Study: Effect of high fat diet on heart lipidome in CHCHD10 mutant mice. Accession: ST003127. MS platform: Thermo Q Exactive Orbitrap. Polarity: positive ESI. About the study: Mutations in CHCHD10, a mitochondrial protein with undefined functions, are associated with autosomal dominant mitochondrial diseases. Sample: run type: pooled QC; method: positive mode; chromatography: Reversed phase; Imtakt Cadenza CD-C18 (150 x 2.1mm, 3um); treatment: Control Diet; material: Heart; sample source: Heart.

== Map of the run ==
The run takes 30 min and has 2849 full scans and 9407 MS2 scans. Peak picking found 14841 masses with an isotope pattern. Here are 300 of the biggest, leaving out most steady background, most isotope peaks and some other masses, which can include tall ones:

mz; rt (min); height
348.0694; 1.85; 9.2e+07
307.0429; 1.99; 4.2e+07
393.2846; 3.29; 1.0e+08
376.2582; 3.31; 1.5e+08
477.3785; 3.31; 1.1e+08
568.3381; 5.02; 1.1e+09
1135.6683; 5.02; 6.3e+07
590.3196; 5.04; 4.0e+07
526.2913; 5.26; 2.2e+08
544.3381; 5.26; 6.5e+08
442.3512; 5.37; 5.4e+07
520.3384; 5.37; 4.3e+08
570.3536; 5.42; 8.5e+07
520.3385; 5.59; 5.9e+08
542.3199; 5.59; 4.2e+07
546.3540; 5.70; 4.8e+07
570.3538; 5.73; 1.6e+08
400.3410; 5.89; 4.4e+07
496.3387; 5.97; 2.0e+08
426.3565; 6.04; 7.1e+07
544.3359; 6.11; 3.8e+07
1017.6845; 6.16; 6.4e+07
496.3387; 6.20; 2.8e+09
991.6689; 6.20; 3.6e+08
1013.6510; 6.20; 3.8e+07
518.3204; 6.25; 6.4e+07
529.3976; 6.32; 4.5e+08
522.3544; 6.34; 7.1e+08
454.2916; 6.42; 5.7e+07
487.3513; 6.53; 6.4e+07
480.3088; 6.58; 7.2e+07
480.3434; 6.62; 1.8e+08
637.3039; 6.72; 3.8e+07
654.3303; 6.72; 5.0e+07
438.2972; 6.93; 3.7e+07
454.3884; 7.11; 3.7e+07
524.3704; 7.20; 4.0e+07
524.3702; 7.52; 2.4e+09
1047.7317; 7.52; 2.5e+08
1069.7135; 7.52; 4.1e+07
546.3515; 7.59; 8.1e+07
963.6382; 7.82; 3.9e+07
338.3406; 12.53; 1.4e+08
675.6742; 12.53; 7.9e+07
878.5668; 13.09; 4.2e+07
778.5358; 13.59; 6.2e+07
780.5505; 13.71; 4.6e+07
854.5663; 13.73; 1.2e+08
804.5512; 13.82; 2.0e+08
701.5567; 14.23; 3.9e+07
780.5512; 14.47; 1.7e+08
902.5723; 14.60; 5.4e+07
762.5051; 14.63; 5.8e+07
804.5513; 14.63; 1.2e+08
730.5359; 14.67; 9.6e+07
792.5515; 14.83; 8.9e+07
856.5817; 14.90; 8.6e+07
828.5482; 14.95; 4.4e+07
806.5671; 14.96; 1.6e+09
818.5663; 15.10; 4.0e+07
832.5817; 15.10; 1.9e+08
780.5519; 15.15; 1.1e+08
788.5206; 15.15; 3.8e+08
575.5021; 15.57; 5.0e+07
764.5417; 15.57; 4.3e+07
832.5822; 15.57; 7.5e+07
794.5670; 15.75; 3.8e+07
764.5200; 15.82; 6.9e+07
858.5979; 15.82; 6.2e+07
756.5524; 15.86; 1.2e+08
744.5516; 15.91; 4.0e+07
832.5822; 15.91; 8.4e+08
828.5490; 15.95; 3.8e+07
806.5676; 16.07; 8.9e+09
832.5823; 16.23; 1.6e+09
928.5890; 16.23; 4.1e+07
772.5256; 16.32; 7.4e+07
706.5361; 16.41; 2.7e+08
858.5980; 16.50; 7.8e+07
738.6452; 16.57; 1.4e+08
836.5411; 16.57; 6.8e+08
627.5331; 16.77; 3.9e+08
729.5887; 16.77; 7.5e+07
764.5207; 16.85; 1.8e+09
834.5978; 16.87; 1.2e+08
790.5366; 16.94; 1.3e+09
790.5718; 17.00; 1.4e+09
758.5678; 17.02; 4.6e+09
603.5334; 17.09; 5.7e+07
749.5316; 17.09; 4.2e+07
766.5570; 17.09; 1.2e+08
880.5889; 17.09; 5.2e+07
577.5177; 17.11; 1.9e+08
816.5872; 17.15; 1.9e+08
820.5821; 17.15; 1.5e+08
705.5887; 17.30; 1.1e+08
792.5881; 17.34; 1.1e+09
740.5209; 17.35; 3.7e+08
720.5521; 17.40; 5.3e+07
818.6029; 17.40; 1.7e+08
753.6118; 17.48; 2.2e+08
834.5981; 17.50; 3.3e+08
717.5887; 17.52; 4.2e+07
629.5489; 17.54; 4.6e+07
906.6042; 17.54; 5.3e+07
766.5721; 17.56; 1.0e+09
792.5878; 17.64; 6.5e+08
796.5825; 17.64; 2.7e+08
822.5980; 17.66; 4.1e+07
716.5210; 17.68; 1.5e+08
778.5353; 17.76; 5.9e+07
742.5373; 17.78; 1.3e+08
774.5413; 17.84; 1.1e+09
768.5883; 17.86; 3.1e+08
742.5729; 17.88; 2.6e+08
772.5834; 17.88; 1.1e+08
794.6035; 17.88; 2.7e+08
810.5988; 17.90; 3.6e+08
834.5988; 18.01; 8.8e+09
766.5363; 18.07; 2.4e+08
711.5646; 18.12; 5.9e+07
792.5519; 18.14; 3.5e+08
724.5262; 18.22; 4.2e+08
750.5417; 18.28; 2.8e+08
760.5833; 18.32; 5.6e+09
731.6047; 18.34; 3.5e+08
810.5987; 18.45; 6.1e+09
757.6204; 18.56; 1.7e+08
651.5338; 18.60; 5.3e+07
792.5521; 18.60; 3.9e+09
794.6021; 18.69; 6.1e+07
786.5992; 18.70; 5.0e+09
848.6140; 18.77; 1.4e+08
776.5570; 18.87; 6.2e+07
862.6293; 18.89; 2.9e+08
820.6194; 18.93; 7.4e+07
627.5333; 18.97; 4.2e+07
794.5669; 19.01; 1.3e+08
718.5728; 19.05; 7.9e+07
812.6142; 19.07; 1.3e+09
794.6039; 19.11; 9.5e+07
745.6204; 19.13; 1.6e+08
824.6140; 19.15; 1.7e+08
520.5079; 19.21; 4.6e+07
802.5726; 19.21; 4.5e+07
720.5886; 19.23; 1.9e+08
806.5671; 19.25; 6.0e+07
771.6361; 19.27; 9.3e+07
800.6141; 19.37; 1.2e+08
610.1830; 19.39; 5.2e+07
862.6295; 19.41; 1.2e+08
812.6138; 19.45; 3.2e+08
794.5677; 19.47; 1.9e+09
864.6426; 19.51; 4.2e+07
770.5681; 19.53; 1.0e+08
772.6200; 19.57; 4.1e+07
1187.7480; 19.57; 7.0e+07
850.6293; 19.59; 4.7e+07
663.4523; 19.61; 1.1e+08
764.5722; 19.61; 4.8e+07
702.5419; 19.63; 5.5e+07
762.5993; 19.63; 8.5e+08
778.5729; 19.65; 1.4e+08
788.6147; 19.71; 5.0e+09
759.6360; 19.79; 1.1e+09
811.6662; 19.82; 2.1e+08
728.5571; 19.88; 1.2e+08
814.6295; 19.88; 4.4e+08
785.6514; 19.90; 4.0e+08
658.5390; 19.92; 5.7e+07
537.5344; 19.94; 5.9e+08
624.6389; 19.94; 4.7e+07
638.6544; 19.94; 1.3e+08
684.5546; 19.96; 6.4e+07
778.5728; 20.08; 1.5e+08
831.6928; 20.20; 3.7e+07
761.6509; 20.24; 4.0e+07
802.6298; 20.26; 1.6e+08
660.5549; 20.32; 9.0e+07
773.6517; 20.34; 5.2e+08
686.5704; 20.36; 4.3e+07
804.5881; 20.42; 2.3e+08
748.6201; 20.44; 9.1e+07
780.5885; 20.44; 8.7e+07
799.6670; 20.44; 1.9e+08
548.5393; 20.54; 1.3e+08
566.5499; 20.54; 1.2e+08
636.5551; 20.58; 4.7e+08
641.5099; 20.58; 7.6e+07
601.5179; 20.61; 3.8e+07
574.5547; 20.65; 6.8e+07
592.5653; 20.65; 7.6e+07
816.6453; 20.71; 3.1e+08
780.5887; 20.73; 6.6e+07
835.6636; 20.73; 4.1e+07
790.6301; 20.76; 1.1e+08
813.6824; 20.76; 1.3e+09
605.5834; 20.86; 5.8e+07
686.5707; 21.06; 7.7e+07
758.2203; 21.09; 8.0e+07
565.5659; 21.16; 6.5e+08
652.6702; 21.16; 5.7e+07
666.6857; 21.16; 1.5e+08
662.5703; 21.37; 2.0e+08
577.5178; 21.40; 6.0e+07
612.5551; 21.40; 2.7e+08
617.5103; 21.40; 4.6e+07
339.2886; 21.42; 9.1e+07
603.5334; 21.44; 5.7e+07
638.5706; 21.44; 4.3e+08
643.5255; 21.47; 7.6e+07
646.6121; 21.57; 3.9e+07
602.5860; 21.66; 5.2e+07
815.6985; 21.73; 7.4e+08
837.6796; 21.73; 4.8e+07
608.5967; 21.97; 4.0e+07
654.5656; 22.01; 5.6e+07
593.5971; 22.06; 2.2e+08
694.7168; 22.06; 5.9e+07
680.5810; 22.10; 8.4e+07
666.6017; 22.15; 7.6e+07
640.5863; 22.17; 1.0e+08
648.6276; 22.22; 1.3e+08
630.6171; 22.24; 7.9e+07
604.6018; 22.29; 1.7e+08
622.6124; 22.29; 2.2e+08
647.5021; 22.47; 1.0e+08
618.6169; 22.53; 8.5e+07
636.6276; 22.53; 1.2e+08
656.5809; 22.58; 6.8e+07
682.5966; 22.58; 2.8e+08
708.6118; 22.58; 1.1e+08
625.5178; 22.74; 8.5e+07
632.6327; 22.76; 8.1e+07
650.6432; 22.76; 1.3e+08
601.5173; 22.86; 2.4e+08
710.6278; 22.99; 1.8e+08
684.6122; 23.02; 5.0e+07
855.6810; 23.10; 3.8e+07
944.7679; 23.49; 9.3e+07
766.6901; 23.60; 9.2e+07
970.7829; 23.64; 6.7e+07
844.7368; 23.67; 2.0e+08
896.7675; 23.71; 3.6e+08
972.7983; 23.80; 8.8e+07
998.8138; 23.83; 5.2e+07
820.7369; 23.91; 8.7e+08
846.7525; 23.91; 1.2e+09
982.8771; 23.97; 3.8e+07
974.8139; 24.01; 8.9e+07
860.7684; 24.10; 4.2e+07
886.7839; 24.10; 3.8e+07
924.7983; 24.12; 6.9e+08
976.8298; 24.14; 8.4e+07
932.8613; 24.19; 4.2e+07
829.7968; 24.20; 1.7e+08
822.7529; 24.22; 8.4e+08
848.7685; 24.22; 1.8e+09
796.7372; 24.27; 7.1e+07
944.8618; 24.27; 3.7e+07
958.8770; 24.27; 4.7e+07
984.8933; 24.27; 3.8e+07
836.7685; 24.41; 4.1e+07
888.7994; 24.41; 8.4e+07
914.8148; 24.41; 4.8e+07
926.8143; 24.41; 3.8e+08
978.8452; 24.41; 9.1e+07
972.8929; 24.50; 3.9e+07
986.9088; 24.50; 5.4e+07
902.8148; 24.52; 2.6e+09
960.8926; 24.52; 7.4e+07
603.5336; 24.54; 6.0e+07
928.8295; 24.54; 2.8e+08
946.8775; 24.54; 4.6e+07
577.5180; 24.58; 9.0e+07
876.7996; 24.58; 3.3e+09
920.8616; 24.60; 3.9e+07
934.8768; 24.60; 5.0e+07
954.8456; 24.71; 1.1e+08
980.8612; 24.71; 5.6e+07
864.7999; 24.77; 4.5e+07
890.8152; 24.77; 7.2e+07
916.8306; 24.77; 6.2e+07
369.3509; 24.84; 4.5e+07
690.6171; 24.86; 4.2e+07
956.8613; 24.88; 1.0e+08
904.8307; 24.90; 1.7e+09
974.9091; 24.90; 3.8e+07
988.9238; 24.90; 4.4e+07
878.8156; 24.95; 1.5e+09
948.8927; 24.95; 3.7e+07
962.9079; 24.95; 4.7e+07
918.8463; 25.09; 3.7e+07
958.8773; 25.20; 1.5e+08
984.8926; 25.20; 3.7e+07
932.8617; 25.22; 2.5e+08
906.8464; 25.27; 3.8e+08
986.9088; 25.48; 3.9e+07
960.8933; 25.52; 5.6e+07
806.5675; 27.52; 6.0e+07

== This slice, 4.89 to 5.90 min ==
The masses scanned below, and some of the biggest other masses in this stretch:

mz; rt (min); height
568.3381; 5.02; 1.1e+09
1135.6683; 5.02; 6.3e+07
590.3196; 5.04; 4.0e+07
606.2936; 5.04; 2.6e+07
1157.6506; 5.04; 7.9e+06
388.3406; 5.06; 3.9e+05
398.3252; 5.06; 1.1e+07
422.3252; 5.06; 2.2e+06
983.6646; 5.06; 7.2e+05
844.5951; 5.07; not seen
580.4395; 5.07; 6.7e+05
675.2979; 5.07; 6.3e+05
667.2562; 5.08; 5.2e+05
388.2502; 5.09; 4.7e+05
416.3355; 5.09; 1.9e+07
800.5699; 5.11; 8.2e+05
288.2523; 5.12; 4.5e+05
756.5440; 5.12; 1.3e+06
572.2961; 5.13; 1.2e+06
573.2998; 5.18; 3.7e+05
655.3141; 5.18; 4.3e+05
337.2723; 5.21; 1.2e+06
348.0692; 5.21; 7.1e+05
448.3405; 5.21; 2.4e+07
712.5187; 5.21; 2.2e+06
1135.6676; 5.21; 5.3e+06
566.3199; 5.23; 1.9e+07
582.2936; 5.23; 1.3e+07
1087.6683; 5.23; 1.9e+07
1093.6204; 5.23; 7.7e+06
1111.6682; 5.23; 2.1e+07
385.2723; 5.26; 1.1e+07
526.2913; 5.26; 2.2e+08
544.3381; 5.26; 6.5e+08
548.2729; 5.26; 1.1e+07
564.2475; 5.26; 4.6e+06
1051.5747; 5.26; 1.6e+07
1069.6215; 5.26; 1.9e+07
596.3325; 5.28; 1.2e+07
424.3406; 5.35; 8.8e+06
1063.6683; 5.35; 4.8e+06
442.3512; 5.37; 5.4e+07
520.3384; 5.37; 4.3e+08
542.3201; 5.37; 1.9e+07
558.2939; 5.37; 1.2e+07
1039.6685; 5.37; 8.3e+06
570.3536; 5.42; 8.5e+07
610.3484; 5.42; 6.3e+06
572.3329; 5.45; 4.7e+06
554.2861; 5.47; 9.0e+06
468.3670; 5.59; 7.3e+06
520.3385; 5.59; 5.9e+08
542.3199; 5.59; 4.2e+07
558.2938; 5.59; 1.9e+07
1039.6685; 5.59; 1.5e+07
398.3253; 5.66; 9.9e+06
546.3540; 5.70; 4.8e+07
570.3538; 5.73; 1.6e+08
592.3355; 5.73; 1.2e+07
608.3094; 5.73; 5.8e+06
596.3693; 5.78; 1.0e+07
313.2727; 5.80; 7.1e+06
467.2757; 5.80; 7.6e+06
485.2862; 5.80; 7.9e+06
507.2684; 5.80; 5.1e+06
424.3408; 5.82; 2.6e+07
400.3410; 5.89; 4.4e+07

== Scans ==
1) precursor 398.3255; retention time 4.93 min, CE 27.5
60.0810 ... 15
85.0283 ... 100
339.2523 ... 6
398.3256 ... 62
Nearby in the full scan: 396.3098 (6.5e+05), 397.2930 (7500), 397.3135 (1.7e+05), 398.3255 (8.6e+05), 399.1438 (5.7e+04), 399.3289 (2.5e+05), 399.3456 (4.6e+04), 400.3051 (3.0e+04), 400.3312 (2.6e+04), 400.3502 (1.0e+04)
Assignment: Assigned ions: 339.2523 C20H35O4+, 85.0283 C4H5O2+, 60.0810 C3H10N+. Fragments are those of a acylcarnitine. Mass fits CAR 16:1, C23H43NO4, as [M+H]+.

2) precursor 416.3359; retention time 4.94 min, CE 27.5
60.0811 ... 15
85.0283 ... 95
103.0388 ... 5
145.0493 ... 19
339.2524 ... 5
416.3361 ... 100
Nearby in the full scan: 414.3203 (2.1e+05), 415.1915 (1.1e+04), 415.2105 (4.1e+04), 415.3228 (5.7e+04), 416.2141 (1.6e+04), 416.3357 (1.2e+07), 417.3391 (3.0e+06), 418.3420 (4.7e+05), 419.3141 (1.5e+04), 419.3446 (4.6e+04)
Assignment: Fragments: 145.0493 C6H9O4+, 85.0283 C4H5O2+, 60.0811 C3H10N+. acylcarnitine; CAR 16:0;O; C23H45NO5; [M+H]+.

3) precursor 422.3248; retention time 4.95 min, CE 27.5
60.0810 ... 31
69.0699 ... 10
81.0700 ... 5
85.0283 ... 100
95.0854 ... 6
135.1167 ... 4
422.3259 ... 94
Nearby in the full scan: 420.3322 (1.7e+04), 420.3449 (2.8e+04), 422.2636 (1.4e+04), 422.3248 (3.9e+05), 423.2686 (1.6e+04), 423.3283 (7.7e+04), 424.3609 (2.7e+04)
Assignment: Ion formula C25H44NO4+; adduct and structure open. Likely class: Fatty Acyls.

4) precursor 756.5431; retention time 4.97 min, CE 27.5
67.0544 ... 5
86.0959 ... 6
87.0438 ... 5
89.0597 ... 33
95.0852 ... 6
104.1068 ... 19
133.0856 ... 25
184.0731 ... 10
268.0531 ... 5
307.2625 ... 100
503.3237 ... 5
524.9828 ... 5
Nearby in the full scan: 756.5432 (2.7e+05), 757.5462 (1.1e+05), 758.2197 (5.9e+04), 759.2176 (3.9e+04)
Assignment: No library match. No formula scored well. By mass alone: 133.0856 C6H13O3+, 104.1068 C5H14NO+, 95.0852 C7H11+, 89.0597 C4H9O2+, 86.0959 C5H12N+. Possible markers: 133.0856 (polyethylene glycol unit), 104.1068 (choline), 89.0597 (polyethylene glycol unit).

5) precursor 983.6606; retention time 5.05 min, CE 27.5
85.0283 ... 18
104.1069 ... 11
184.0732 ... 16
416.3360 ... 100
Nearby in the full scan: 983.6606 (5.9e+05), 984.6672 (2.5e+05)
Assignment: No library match. No formula scored well. By mass alone: 104.1069 C5H14NO+, 85.0283 C4H5O2+.

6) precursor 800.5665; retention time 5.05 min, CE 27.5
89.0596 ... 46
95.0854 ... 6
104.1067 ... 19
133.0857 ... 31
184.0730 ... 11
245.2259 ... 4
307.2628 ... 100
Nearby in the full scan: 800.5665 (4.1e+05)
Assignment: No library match. No formula scored well. By mass alone: 133.0857 C6H13O3+, 104.1067 C5H14NO+, 95.0854 C7H11+, 89.0596 C4H9O2+. Possible markers: 133.0857 (polyethylene glycol unit), 104.1067 (choline), 89.0596 (polyethylene glycol unit).

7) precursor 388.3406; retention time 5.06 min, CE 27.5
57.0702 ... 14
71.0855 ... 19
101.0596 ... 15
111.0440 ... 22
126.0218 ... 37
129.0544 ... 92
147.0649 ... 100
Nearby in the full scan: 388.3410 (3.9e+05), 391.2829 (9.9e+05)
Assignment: Fragment formulas: 147.0649 C6H11O4+, 129.0544 C6H9O3+. [M+NH4]+ of C22H42O4; best candidate, uncertain: Di(2-ethylhexyl) adipate, CCCCC(CC)COC(=O)CCCCC(=O)OCC(CC)CCCC. Likely class: Fatty Acyls.
Structure candidates for C22H42O4 [M+NH4]+, most likely first: Di(2-ethylhexyl) adipate, CCCCC(CC)COC(=O)CCCCC(=O)OCC(CC)CCCC: 0.57 | something else: 0.43

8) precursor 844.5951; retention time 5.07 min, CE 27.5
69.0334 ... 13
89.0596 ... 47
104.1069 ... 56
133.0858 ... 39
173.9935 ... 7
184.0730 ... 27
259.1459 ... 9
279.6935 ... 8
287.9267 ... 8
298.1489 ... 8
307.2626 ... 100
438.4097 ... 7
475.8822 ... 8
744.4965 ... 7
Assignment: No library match. No formula scored well. By mass alone: 133.0858 C6H13O3+, 104.1069 C5H14NO+, 89.0596 C4H9O2+, 69.0334 C4H5O+. Possible markers: 133.0858 (polyethylene glycol unit), 104.1069 (choline), 89.0596 (polyethylene glycol unit).

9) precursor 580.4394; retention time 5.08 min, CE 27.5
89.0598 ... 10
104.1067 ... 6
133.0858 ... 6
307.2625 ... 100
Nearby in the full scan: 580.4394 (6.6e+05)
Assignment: C30H62NO9+; most likely C30H58O9 as [M+NH4]+. No structure assigned.
Structure candidates for C30H58O9 [M+NH4]+, most likely first: CCCCCCC(O)CC=CCCCCCCCC(=O)OCCOCCOCCOCCOCCOCCO (in silico): 0.14 | something else: 0.86

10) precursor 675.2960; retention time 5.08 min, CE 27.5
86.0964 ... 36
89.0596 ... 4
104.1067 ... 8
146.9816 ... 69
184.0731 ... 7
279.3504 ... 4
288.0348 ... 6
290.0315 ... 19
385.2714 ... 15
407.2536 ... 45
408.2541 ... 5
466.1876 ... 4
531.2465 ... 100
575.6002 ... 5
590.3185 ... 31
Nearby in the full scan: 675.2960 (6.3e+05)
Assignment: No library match. No formula scored well. By mass alone: 104.1067 C5H14NO+, 86.0964 C5H12N+.

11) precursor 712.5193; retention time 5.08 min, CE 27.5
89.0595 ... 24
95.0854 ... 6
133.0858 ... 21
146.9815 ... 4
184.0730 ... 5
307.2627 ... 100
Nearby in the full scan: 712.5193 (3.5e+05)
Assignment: C36H74NO12+; most likely C36H70O12 as [M+NH4]+. No structure assigned.
Structure candidates for C36H70O12 [M+NH4]+, most likely first: CCCCCCC(O)CC=CCCCCCCCC(=O)OCCOCCOCCOCCOCCOCCOCCOCCOCCO (in silico): 0.16 | something else: 0.84

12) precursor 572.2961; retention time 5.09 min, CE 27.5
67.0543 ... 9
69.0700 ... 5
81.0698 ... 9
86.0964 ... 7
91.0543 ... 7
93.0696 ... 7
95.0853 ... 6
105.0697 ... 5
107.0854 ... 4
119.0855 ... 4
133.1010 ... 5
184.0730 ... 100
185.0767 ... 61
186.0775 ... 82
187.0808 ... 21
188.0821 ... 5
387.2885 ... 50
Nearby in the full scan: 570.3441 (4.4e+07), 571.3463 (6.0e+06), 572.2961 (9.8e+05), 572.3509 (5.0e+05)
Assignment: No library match. No formula scored well. By mass alone: 93.0696 C7H9+, 91.0543 C7H7+, 86.0964 C5H12N+, 81.0698 C6H9+, 67.0543 C5H7+.

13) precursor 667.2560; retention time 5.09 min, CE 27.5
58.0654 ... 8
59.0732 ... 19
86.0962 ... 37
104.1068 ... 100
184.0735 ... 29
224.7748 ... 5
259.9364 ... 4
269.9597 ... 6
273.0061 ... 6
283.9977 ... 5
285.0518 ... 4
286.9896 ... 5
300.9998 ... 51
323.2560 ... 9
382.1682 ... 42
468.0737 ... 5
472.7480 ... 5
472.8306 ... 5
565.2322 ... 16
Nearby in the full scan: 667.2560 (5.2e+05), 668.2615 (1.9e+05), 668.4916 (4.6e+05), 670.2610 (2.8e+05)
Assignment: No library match. No formula scored well. By mass alone: 104.1068 C5H14NO+, 86.0962 C5H12N+, 58.0654 C3H8N+. Possible markers: 104.1068 (choline).

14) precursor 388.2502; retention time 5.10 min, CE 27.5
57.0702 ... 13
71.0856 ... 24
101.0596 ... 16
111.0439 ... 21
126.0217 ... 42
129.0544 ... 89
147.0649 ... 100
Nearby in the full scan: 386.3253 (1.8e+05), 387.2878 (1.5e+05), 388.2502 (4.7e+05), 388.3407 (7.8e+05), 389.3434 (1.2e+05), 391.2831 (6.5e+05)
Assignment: Reads as magnesium adduct ion (MgC18H38NO6+). The spectrum may be mixed.

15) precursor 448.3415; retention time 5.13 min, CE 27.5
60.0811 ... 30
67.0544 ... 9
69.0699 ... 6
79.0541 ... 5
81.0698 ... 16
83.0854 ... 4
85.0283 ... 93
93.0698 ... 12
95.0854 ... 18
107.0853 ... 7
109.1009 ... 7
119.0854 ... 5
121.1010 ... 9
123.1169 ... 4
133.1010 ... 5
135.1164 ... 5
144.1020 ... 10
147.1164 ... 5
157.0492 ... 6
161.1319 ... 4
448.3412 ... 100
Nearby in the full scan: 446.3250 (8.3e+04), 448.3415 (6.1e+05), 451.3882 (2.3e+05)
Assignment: Characteristic ions: 85.0283 acylcarnitine marker, 60.0811 protonated trimethylamine. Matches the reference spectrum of CAR 20:4: C27H45NO4, ion [M+H]+. Double-bond position and branching are not determined.

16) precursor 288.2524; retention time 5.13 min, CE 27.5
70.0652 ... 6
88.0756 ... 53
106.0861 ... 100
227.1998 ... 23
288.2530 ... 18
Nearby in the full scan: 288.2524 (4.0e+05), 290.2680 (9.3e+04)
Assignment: [M+H]+, C16H33NO3, CCCCCCCCCCCC(=O)N(CCO)CCO, Lauryl diethanolamide [level 2] The spectrum does not place double bonds or branches.

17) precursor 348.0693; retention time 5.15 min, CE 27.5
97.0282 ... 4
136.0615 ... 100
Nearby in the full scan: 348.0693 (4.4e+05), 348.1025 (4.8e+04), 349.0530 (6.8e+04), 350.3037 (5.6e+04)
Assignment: Fragments: 136.0615 C5H6N5+, 97.0282 C5H5O2+. [M+H]+ of C10H14N5O7P; a weak lead is adenosine 5'-monophosphate, Nc1ncnc2c1ncn2C1OC(COP(=O)(O)O)C(O)C1O or something close to it.
Structure candidates for C10H14N5O7P [M+H]+, most likely first: adenosine 5'-monophosphate, Nc1ncnc2c1ncn2C1OC(COP(=O)(O)O)C(O)C1O: 0.48 | 2'-Adenylic acid, Nc1ncnc2c1ncn2C1OC(CO)C(O)C1OP(=O)(O)O: 0.07 | 3'-AMP, Nc1ncnc2c1ncn2C1OC(CO)C(OP(=O)(O)O)C1O: 0.05 | Alpha-adenosine monophosphate, Nc1ncnc2ncn(C3OC(COP(=O)(O)O)C(O)C3O)c12: 0.04 | something else: 0.36

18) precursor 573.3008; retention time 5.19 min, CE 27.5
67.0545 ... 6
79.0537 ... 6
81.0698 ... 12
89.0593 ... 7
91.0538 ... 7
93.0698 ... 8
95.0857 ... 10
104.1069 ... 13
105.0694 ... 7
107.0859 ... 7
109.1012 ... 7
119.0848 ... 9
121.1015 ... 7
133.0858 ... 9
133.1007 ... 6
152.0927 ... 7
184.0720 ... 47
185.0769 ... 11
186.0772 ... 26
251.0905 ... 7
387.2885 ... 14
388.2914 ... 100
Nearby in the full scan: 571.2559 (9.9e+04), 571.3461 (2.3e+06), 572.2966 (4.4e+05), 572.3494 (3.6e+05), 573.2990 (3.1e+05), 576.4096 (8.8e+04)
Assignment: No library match. No formula scored well. By mass alone: 133.0858 C6H13O3+, 119.0848 C9H11+, 104.1069 C5H14NO+, 95.0857 C7H11+, 81.0698 C6H9+.

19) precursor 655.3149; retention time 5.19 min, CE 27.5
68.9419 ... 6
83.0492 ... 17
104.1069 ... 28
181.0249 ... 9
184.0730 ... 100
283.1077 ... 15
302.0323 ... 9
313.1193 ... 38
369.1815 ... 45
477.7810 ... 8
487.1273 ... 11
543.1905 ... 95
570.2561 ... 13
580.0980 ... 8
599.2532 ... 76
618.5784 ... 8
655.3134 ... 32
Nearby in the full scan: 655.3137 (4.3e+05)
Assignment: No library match. No formula scored well. Losses from the precursor: C4H8 to 599.2532. By mass alone: 104.1069 C5H14NO+, 83.0492 C5H7O+. Possible markers: 104.1069 (choline).

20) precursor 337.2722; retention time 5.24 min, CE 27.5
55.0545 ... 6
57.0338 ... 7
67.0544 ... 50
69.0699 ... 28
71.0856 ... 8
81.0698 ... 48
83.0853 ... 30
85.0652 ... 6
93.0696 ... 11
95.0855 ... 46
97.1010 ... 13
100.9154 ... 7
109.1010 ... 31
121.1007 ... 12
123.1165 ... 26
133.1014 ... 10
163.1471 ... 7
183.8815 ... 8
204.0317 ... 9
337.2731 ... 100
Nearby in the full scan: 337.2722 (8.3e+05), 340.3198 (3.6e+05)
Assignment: Assigned ions: 81.0698 C6H9+, 67.0544 C5H7+. Probably MG 18:2, C21H38O4, as [M+H-H2O]+.

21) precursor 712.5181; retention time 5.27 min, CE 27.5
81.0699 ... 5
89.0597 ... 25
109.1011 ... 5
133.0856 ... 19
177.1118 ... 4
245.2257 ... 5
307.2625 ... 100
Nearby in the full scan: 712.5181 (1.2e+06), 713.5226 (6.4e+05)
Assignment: Assigned product ions: 307.2625 C20H35O2+, 245.2257 C18H29+, 133.0856 C6H13O3+, 109.1011 C8H13+, 89.0597 C4H9O2+, 81.0699 C6H9+. C36H74NO12+; most likely C36H70O12 as [M+NH4]+. No structure assigned.
Structure candidates for C36H70O12 [M+NH4]+, most likely first: CCCCCCC(O)CC=CCCCCCCCC(=O)OCCOCCOCCOCCOCCOCCOCCOCCOCCO (in silico): 0.16 | something else: 0.84

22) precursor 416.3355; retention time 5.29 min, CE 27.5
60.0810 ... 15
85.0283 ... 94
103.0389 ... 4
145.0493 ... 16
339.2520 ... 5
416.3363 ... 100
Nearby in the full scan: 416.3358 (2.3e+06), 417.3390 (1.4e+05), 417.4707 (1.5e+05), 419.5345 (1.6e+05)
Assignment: Lipid: CAR 16:0;O (C23H45NO5, [M+H]+).

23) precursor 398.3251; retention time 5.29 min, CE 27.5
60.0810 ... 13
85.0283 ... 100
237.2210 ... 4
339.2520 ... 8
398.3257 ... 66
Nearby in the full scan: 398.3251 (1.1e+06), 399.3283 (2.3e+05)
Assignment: Fragments: 339.2520 C20H35O4+, 237.2210 C16H29O+, 85.0283 C4H5O2+, 60.0810 C3H10N+. [M+H]+ of CAR 16:1, C23H43NO4 (rule-based lipid annotation).

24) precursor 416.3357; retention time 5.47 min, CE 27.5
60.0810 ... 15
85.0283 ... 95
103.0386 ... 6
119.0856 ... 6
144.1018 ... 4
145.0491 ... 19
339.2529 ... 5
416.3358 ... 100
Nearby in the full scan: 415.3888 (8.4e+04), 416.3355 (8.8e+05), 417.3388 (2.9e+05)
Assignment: Assigned ions: 145.0491 C6H9O4+, 103.0386 C4H7O3+, 85.0283 C4H5O2+, 60.0810 C3H10N+. Level 3: CAR 16:0;O | C23H45NO5 | [M+H]+. Only the carbons, unsaturation and extra oxygens of the chain are known.

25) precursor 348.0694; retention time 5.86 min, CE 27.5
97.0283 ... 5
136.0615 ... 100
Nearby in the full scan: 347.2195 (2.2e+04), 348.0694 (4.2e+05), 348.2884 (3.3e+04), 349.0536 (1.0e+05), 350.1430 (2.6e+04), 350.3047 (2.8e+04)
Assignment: Assigned ions: 136.0615 C5H6N5+, 97.0283 C5H5O2+. [M+H]+ of C10H14N5O7P; a weak lead is adenosine 5'-monophosphate, Nc1ncnc2c1ncn2C1OC(COP(=O)(O)O)C(O)C1O or something close to it.
Structure candidates for C10H14N5O7P [M+H]+, most likely first: adenosine 5'-monophosphate, Nc1ncnc2c1ncn2C1OC(COP(=O)(O)O)C(O)C1O: 0.47 | 2'-Adenylic acid, Nc1ncnc2c1ncn2C1OC(CO)C(O)C1OP(=O)(O)O: 0.05 | something else: 0.48

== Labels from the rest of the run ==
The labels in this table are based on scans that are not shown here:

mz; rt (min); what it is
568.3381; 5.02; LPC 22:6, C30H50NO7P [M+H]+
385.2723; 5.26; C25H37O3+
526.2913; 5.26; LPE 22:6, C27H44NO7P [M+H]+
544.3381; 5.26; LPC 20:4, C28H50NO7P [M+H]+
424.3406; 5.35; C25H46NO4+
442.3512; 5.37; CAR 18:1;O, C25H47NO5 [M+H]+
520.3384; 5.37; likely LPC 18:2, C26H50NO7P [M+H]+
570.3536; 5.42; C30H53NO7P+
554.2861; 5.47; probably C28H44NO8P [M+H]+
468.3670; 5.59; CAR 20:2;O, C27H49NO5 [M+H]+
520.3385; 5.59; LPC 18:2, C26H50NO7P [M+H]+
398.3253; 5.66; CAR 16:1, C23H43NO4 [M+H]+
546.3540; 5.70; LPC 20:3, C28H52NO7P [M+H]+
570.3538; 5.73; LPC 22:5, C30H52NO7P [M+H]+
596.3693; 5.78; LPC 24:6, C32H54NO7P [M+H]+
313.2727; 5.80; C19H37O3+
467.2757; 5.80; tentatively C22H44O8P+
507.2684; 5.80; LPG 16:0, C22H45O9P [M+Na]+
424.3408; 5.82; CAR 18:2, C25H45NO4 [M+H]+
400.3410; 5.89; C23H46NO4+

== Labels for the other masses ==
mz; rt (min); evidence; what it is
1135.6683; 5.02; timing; probably [2M+H]+ of the molecule that gives 568.3381 (LPC 22:6)
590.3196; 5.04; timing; probably [M+Na]+ of the molecule that gives 568.3381 (LPC 22:6)
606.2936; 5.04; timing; probably [M+K]+ of the molecule that gives 568.3381 (LPC 22:6)
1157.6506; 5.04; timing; probably [2M+Na]+ of the molecule that gives 568.3381 (LPC 22:6)
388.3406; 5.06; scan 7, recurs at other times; tentatively Di(2-ethylhexyl) adipate, C22H42O4 [M+NH4]+, usually a lab contaminant (perhaps background, or a peak's tail)
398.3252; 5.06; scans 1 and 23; CAR 16:1, C23H43NO4 [M+H]+
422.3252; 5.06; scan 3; C25H44NO4+
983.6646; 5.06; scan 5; unknown
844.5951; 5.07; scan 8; unknown
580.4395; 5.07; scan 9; probably C30H58O9 [M+NH4]+
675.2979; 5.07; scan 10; unknown
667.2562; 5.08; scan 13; unknown
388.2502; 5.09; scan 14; probably a magnesium adduct ion
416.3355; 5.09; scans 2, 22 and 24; CAR 16:0;O, C23H45NO5 [M+H]+
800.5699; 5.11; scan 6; unknown
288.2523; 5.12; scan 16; putatively Lauryl diethanolamide or an isomer, C16H33NO3 [M+H]+, usually a lab contaminant
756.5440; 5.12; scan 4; unknown
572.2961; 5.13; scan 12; unknown
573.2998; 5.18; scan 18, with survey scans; probably an isotope peak of 572.2961
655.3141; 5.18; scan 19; unknown
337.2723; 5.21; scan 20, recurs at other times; likely MG 18:2, C21H38O4 [M+H-H2O]+ (perhaps background, or a peak's tail)
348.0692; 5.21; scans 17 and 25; tentatively adenosine 5'-monophosphate or an isomer, C10H14N5O7P [M+H]+
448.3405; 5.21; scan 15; putatively CAR 20:4, C27H45NO4 [M+H]+
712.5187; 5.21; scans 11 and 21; probably C36H70O12 [M+NH4]+
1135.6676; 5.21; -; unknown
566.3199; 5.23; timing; probably [M+Na]+ of the molecule that gives 544.3381 (LPC 20:4)
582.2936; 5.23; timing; probably [M+K]+ of the molecule that gives 544.3381 (LPC 20:4)
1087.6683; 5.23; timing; probably [2M+H]+ of the molecule that gives 544.3381 (LPC 20:4)
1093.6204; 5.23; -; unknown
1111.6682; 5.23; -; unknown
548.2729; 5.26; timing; probably [M+Na]+ of the molecule that gives 526.2913 (LPE 22:6)
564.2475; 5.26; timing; probably [M+K]+ of the molecule that gives 526.2913 (LPE 22:6)
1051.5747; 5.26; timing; probably [2M+H]+ of the molecule that gives 526.2913 (LPE 22:6)
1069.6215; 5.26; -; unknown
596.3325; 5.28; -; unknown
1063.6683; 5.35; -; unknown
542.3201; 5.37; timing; probably [M+Na]+ of the molecule that gives 520.3384 (likely LPC 18:2)
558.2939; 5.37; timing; probably [M+K]+ of the molecule that gives 520.3384 (likely LPC 18:2)
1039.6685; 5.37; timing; probably [2M+H]+ of the molecule that gives 520.3384 (likely LPC 18:2)
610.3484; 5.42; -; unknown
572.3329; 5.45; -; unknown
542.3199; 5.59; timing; probably [M+Na]+ of the molecule that gives 520.3385 (LPC 18:2)
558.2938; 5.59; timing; probably [M+K]+ of the molecule that gives 520.3385 (LPC 18:2)
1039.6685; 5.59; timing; probably [2M+H]+ of the molecule that gives 520.3385 (LPC 18:2)
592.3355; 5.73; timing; probably [M+Na]+ of the molecule that gives 570.3538 (LPC 22:5)
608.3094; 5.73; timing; probably [M+K]+ of the molecule that gives 570.3538 (LPC 22:5)
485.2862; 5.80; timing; probably [M+H]+ of the molecule that gives 507.2684 (LPG 16:0)

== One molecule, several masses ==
- At 5.02 min, 5 masses probably come from one molecule, LPC 22:6 (C30H50NO7P): 568.3381 [M+H]+, 590.3196 [M+Na]+, 606.2936 [M+K]+, 1135.6683 [2M+H]+ and 1157.6506 [2M+Na]+.
- At 5.26 min, 4 masses probably come from one molecule, LPC 20:4 (C28H50NO7P): 544.3381 [M+H]+, 566.3199 [M+Na]+, 582.2936 [M+K]+ and 1087.6683 [2M+H]+.
- At 5.26 min, 4 masses probably come from one molecule, LPE 22:6 (C27H44NO7P): 526.2913 [M+H]+, 548.2729 [M+Na]+, 564.2475 [M+K]+ and 1051.5747 [2M+H]+.
- At 5.37 min, 4 masses probably come from one molecule, likely LPC 18:2 (C26H50NO7P): 520.3384 [M+H]+, 542.3201 [M+Na]+, 558.2939 [M+K]+ and 1039.6685 [2M+H]+.
- At 5.59 min, 4 masses probably come from one molecule, LPC 18:2 (C26H50NO7P): 520.3385 [M+H]+, 542.3199 [M+Na]+, 558.2938 [M+K]+ and 1039.6685 [2M+H]+.
- At 5.73 min, 3 masses probably come from one molecule, LPC 22:5 (C30H52NO7P): 570.3538 [M+H]+, 592.3355 [M+Na]+ and 608.3094 [M+K]+.
- At 5.80 min, 2 masses probably come from one molecule, LPG 16:0 (C22H45O9P): 507.2684 [M+Na]+ and 485.2862 [M+H]+.